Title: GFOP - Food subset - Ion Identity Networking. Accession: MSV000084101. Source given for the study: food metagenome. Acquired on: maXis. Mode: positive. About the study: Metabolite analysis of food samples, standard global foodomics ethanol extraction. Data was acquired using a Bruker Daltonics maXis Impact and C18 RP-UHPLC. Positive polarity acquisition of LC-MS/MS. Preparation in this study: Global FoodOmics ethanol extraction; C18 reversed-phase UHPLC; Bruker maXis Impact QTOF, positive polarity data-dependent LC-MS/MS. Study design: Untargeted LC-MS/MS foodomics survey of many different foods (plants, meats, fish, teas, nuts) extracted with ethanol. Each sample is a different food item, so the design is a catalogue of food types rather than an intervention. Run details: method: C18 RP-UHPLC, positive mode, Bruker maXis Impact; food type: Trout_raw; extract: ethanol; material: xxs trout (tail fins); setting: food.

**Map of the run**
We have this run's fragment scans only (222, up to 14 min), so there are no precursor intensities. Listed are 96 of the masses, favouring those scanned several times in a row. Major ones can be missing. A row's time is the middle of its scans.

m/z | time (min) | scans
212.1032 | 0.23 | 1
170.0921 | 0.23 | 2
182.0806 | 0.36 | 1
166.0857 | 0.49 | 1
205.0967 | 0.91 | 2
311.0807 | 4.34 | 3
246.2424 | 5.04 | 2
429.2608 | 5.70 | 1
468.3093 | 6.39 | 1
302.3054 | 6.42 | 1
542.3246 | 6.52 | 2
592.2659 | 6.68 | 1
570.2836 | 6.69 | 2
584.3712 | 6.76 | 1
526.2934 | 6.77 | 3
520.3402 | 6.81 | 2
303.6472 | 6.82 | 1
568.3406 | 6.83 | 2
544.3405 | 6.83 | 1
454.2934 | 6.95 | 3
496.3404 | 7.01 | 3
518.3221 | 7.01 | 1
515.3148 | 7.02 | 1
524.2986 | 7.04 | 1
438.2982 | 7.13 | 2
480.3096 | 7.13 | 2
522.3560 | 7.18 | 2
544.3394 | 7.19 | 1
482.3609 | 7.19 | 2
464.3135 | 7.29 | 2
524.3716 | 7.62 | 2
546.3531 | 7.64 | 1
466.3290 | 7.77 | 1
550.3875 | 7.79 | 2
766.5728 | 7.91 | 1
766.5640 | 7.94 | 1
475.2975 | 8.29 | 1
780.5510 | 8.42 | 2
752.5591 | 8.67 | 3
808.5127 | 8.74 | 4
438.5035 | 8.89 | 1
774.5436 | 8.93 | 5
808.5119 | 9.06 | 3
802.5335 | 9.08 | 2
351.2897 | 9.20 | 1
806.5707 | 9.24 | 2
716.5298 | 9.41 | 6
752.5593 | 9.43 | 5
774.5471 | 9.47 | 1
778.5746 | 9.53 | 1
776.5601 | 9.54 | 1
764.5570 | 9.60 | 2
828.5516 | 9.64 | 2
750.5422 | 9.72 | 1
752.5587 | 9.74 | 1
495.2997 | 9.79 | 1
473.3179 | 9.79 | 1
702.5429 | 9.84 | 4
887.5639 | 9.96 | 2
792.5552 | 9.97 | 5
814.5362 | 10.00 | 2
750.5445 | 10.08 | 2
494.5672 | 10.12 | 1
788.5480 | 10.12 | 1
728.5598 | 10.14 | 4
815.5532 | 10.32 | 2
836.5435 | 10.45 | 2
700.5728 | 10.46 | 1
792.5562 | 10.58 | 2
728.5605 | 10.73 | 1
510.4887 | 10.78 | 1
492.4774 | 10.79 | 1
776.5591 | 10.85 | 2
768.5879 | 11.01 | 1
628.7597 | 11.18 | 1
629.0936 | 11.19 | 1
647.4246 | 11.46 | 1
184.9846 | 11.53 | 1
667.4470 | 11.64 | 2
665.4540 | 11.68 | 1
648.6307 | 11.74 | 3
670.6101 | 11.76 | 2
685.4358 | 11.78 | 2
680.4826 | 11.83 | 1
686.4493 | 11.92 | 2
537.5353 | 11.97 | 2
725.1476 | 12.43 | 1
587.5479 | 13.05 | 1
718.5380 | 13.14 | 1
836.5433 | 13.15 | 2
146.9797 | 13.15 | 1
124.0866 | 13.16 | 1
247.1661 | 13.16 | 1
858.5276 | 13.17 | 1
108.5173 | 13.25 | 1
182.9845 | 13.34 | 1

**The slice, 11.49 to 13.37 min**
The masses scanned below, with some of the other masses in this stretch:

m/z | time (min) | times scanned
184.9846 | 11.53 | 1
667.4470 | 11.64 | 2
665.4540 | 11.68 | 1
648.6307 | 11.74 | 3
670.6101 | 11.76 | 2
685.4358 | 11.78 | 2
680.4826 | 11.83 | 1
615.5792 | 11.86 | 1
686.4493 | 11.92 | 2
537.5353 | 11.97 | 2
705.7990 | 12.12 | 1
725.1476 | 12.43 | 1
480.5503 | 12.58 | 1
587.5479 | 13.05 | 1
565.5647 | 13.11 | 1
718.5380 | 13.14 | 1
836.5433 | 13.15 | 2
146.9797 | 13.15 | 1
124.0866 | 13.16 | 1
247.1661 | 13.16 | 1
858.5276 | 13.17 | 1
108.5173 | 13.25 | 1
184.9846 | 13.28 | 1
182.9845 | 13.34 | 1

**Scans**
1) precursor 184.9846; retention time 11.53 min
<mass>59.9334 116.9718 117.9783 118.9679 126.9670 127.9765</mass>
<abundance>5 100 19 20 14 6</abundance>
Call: Reads as inorganic or metal-containing ion. Confidence 0.80.

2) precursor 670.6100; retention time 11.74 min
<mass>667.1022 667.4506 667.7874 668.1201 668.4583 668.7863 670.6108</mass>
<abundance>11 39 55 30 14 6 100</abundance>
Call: Ion formula C42H81NNaO3+; adduct and structure open. Another ion of the same compound would help confirm this. Some main peaks are unassigned, so the spectrum may be mixed.

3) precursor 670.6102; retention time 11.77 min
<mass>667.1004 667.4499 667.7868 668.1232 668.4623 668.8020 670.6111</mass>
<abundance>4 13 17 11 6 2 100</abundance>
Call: Ion formula C42H81NNaO3+; adduct and structure open. Another ion of the same compound would help confirm this.

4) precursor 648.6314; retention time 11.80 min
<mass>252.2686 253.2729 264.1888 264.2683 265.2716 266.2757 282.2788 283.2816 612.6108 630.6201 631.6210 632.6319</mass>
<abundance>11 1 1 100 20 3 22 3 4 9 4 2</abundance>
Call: Lipid: Cer 18:1;O2/24:1 (C42H81NO3, [M+H]+). Double-bond positions are not determined.
Fragment ions:
- 252.2686 C17H34N+
- 264.2683 C18H34N+
- 282.2788 C18H36NO+
- 630.6201 C42H80NO2+ (H2O lost)

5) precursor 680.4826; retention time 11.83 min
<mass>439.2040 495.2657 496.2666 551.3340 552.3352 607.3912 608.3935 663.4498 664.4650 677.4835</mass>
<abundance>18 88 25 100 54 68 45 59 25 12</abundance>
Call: Ion formula probably C42H67NO4P+. Confidence 0.86. Likely class: Organic phosphoric acids and derivatives.
Fragment ions:
- 439.2040 C26H32O4P+
- 495.2657 C30H40O4P+
- 552.3352 C34H49O4P+•
- 607.3912 C38H56O4P+ (C4H11N lost)
- 663.4498 C42H64O4P+ (NH3 lost)

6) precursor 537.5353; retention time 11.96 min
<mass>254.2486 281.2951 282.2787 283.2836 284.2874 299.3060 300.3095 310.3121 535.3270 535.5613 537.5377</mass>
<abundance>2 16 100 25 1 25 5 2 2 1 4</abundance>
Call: Tentatively N-[2-(hexadecanoylamino)ethyl]hexadecanamide, CCCCCCCCCCCCCCCC(=O)NCCNC(=O)CCCCCCCCCCCCCCC or a related isomer (C34H68N2O2, [M+H]+). Confidence 0.68. Likely class: Fatty Acyls.
Fragment ions:
- 281.2951 C18H37N2+
- 282.2787 C18H36NO+
- 299.3060 C18H39N2O+
- 537.5377 precursor

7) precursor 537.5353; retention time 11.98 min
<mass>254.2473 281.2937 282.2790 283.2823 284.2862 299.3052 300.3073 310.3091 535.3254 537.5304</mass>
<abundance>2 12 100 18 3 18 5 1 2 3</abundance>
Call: Tentatively N-[2-(hexadecanoylamino)ethyl]hexadecanamide, CCCCCCCCCCCCCCCC(=O)NCCNC(=O)CCCCCCCCCCCCCCC or a related isomer (C34H68N2O2, [M+H]+). Confidence 0.68. Likely class: Fatty Acyls.
Fragment ions:
- 281.2937 C18H37N2+
- 282.2790 C18H36NO+
- 299.3052 C18H39N2O+
- 537.5304 precursor

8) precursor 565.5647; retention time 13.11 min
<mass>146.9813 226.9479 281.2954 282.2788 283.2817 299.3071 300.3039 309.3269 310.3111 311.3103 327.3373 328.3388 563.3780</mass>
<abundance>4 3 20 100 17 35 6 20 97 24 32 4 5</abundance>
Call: [M+H]+ of C36H72N2O2; probably N-[2-(hexadecanoylamino)ethyl]octadecanamide, CCCCCCCCCCCCCCCCCC(=O)NCCNC(=O)CCCCCCCCCCCCCCC or a near isomer. Confidence 0.73. Likely class: Fatty Acyls.
Fragment ions:
- 281.2954 C18H37N2+
- 282.2788 C18H36NO+
- 309.3269 C20H41N2+
- 310.3111 C20H40NO+
- 327.3373 C20H43N2O+

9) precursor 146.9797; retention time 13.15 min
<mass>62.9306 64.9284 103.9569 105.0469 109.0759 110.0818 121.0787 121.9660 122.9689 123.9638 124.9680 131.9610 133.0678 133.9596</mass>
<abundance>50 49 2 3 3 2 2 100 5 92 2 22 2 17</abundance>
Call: Reads as inorganic or metal-containing ion. Confidence 0.80.

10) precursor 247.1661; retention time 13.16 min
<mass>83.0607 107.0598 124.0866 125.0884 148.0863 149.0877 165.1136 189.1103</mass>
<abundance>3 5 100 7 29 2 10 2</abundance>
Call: Ion formula probably C12H19N6+. Confidence 0.74.
Fragment ions:
- 107.0598 C6H7N2+
- 124.0866 C6H10N3+
- 148.0863 C8H10N3+ (C4H9N3 lost)
- 165.1136 C8H13N4+ (C4H6N2 lost)

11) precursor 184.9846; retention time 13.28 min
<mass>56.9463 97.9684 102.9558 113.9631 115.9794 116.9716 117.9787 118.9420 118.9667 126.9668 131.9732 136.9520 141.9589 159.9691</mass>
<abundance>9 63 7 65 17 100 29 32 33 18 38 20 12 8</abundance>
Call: Reads as inorganic or metal-containing ion. Confidence 0.80.

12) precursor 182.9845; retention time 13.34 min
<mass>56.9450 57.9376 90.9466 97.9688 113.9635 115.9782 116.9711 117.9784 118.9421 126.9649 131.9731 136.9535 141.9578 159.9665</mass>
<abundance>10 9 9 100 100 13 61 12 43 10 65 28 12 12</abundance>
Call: Reads as inorganic or metal-containing ion. Confidence 0.80.

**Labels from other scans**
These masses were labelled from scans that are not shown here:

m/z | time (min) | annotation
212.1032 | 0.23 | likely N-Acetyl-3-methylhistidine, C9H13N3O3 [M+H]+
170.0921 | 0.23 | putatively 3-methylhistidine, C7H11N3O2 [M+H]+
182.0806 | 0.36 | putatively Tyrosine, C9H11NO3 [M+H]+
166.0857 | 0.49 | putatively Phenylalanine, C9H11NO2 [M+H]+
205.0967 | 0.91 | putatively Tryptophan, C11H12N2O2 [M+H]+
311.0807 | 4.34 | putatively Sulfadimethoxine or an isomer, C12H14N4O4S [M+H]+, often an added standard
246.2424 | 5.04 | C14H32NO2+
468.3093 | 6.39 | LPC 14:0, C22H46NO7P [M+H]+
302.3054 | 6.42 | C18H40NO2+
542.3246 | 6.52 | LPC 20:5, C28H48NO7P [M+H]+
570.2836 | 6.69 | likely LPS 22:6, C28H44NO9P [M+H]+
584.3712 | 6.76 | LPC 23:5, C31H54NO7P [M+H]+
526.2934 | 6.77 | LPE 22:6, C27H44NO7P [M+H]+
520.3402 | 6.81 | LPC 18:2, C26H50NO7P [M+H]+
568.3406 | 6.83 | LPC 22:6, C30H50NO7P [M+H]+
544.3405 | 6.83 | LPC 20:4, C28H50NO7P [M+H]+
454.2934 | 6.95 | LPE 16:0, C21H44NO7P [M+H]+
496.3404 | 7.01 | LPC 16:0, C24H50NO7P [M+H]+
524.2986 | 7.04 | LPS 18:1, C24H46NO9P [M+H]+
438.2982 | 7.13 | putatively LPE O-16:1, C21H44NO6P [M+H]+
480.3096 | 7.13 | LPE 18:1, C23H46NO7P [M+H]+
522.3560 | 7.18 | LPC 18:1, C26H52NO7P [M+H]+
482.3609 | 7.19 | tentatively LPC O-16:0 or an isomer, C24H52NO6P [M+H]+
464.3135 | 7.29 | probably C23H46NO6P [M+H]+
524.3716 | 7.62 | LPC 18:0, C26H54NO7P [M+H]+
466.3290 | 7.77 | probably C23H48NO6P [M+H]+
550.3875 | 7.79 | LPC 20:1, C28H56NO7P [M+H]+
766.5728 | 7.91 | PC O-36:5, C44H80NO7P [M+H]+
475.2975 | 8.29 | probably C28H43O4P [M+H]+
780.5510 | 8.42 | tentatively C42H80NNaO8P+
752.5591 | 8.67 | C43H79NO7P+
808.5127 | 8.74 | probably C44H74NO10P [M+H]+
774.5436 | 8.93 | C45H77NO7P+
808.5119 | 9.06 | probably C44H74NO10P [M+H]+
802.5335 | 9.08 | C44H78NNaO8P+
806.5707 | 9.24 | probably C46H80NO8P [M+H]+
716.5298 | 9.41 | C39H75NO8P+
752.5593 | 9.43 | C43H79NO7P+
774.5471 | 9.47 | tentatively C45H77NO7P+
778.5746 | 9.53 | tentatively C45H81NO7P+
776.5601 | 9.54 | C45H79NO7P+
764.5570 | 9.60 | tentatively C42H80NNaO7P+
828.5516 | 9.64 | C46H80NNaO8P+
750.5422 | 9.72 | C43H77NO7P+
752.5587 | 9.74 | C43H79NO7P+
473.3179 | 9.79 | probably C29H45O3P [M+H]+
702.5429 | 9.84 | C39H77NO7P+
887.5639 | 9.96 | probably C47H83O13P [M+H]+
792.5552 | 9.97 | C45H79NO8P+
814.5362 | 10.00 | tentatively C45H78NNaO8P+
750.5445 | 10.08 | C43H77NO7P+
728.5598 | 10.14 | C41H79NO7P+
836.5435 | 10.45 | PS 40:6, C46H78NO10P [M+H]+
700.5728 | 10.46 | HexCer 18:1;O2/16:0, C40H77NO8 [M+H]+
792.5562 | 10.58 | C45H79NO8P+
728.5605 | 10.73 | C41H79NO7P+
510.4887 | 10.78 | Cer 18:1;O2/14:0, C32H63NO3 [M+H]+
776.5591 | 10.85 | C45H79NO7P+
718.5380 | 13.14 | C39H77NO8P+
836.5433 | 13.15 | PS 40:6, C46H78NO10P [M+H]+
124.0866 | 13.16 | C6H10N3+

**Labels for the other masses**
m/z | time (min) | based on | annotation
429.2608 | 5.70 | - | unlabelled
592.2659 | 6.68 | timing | probably [M+Na]+ of the molecule that gives 570.2836 (likely LPS 22:6)
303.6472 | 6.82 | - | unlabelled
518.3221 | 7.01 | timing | probably [M+Na]+ of the molecule that gives 496.3404 (LPC 16:0)
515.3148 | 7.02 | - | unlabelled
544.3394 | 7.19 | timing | probably [M+Na]+ of the molecule that gives 522.3560 (LPC 18:1)
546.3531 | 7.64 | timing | probably [M+Na]+ of the molecule that gives 524.3716 (LPC 18:0)
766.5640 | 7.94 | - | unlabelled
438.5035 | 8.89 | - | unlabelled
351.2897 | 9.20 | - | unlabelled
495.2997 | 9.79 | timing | probably [M+Na]+ of the molecule that gives 473.3179 (C29H45O3P)
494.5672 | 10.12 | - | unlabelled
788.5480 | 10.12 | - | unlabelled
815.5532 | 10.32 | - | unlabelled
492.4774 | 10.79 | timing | probably [M+H-H2O]+ of the molecule that gives 510.4887 (Cer 18:1;O2/14:0)
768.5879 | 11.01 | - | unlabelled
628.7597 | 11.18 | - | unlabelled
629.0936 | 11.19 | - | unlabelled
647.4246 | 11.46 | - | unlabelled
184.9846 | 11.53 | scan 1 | probably an inorganic or metal-containing ion
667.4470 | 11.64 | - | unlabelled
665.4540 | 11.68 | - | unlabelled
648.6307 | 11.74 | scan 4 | Cer 18:1;O2/24:1, C42H81NO3 [M+H]+
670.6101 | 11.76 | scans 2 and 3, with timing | probably [M+Na]+ of the molecule that gives 648.6307 (Cer 18:1;O2/24:1)
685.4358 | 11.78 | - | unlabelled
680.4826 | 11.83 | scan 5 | tentatively C42H67NO4P+
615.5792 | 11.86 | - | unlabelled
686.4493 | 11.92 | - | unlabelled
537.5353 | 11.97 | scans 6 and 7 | tentatively N-[2-(hexadecanoylamino)ethyl]hexadecanamide or an isomer, C34H68N2O2 [M+H]+, usually a lab contaminant
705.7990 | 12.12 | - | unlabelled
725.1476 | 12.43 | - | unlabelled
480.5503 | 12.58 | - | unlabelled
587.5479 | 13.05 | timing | probably [M+Na]+ of the molecule that gives 565.5647 (likely N-[2-(hexadecanoylamino)ethyl]octadecanamide or an isomer), usually a lab contaminant
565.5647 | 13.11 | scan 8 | likely N-[2-(hexadecanoylamino)ethyl]octadecanamide or an isomer, C36H72N2O2 [M+H]+, usually a lab contaminant
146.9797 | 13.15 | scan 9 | probably an inorganic or metal-containing ion
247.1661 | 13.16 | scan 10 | tentatively C12H19N6+
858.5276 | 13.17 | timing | probably [M+Na]+ of the molecule that gives 836.5433 (PS 40:6)
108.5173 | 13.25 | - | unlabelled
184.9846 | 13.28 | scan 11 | probably an inorganic or metal-containing ion
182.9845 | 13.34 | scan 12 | probably an inorganic or metal-containing ion

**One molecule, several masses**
- At 6.69 min, 2 masses probably come from one molecule, likely LPS 22:6 (C28H44NO9P): 570.2836 [M+H]+ and 592.2659 [M+Na]+.
- At 7.01 min, 2 masses probably come from one molecule, LPC 16:0 (C24H50NO7P): 496.3404 [M+H]+ and 518.3221 [M+Na]+.
- At 7.18 min, 2 masses probably come from one molecule, LPC 18:1 (C26H52NO7P): 522.3560 [M+H]+ and 544.3394 [M+Na]+.
- At 7.62 min, 2 masses probably come from one molecule, LPC 18:0 (C26H54NO7P): 524.3716 [M+H]+ and 546.3531 [M+Na]+.
- At 9.79 min, 2 masses probably come from one molecule, C29H45O3P: 473.3179 [M+H]+ and 495.2997 [M+Na]+.
- At 10.78 min, 2 masses probably come from one molecule, Cer 18:1;O2/14:0 (C32H63NO3): 510.4887 [M+H]+ and 492.4774 [M+H-H2O]+.
- At 11.74 min, 2 masses probably come from one molecule, Cer 18:1;O2/24:1 (C42H81NO3): 648.6307 [M+H]+ and 670.6101 [M+Na]+.
- At 13.11 min, 2 masses probably come from one molecule, likely N-[2-(hexadecanoylamino)ethyl]octadecanamide or an isomer (C36H72N2O2), usually a lab contaminant: 565.5647 [M+H]+ and 587.5479 [M+Na]+.
- At 13.15 min, 2 masses probably come from one molecule, PS 40:6 (C46H78NO10P): 836.5433 [M+H]+ and 858.5276 [M+Na]+.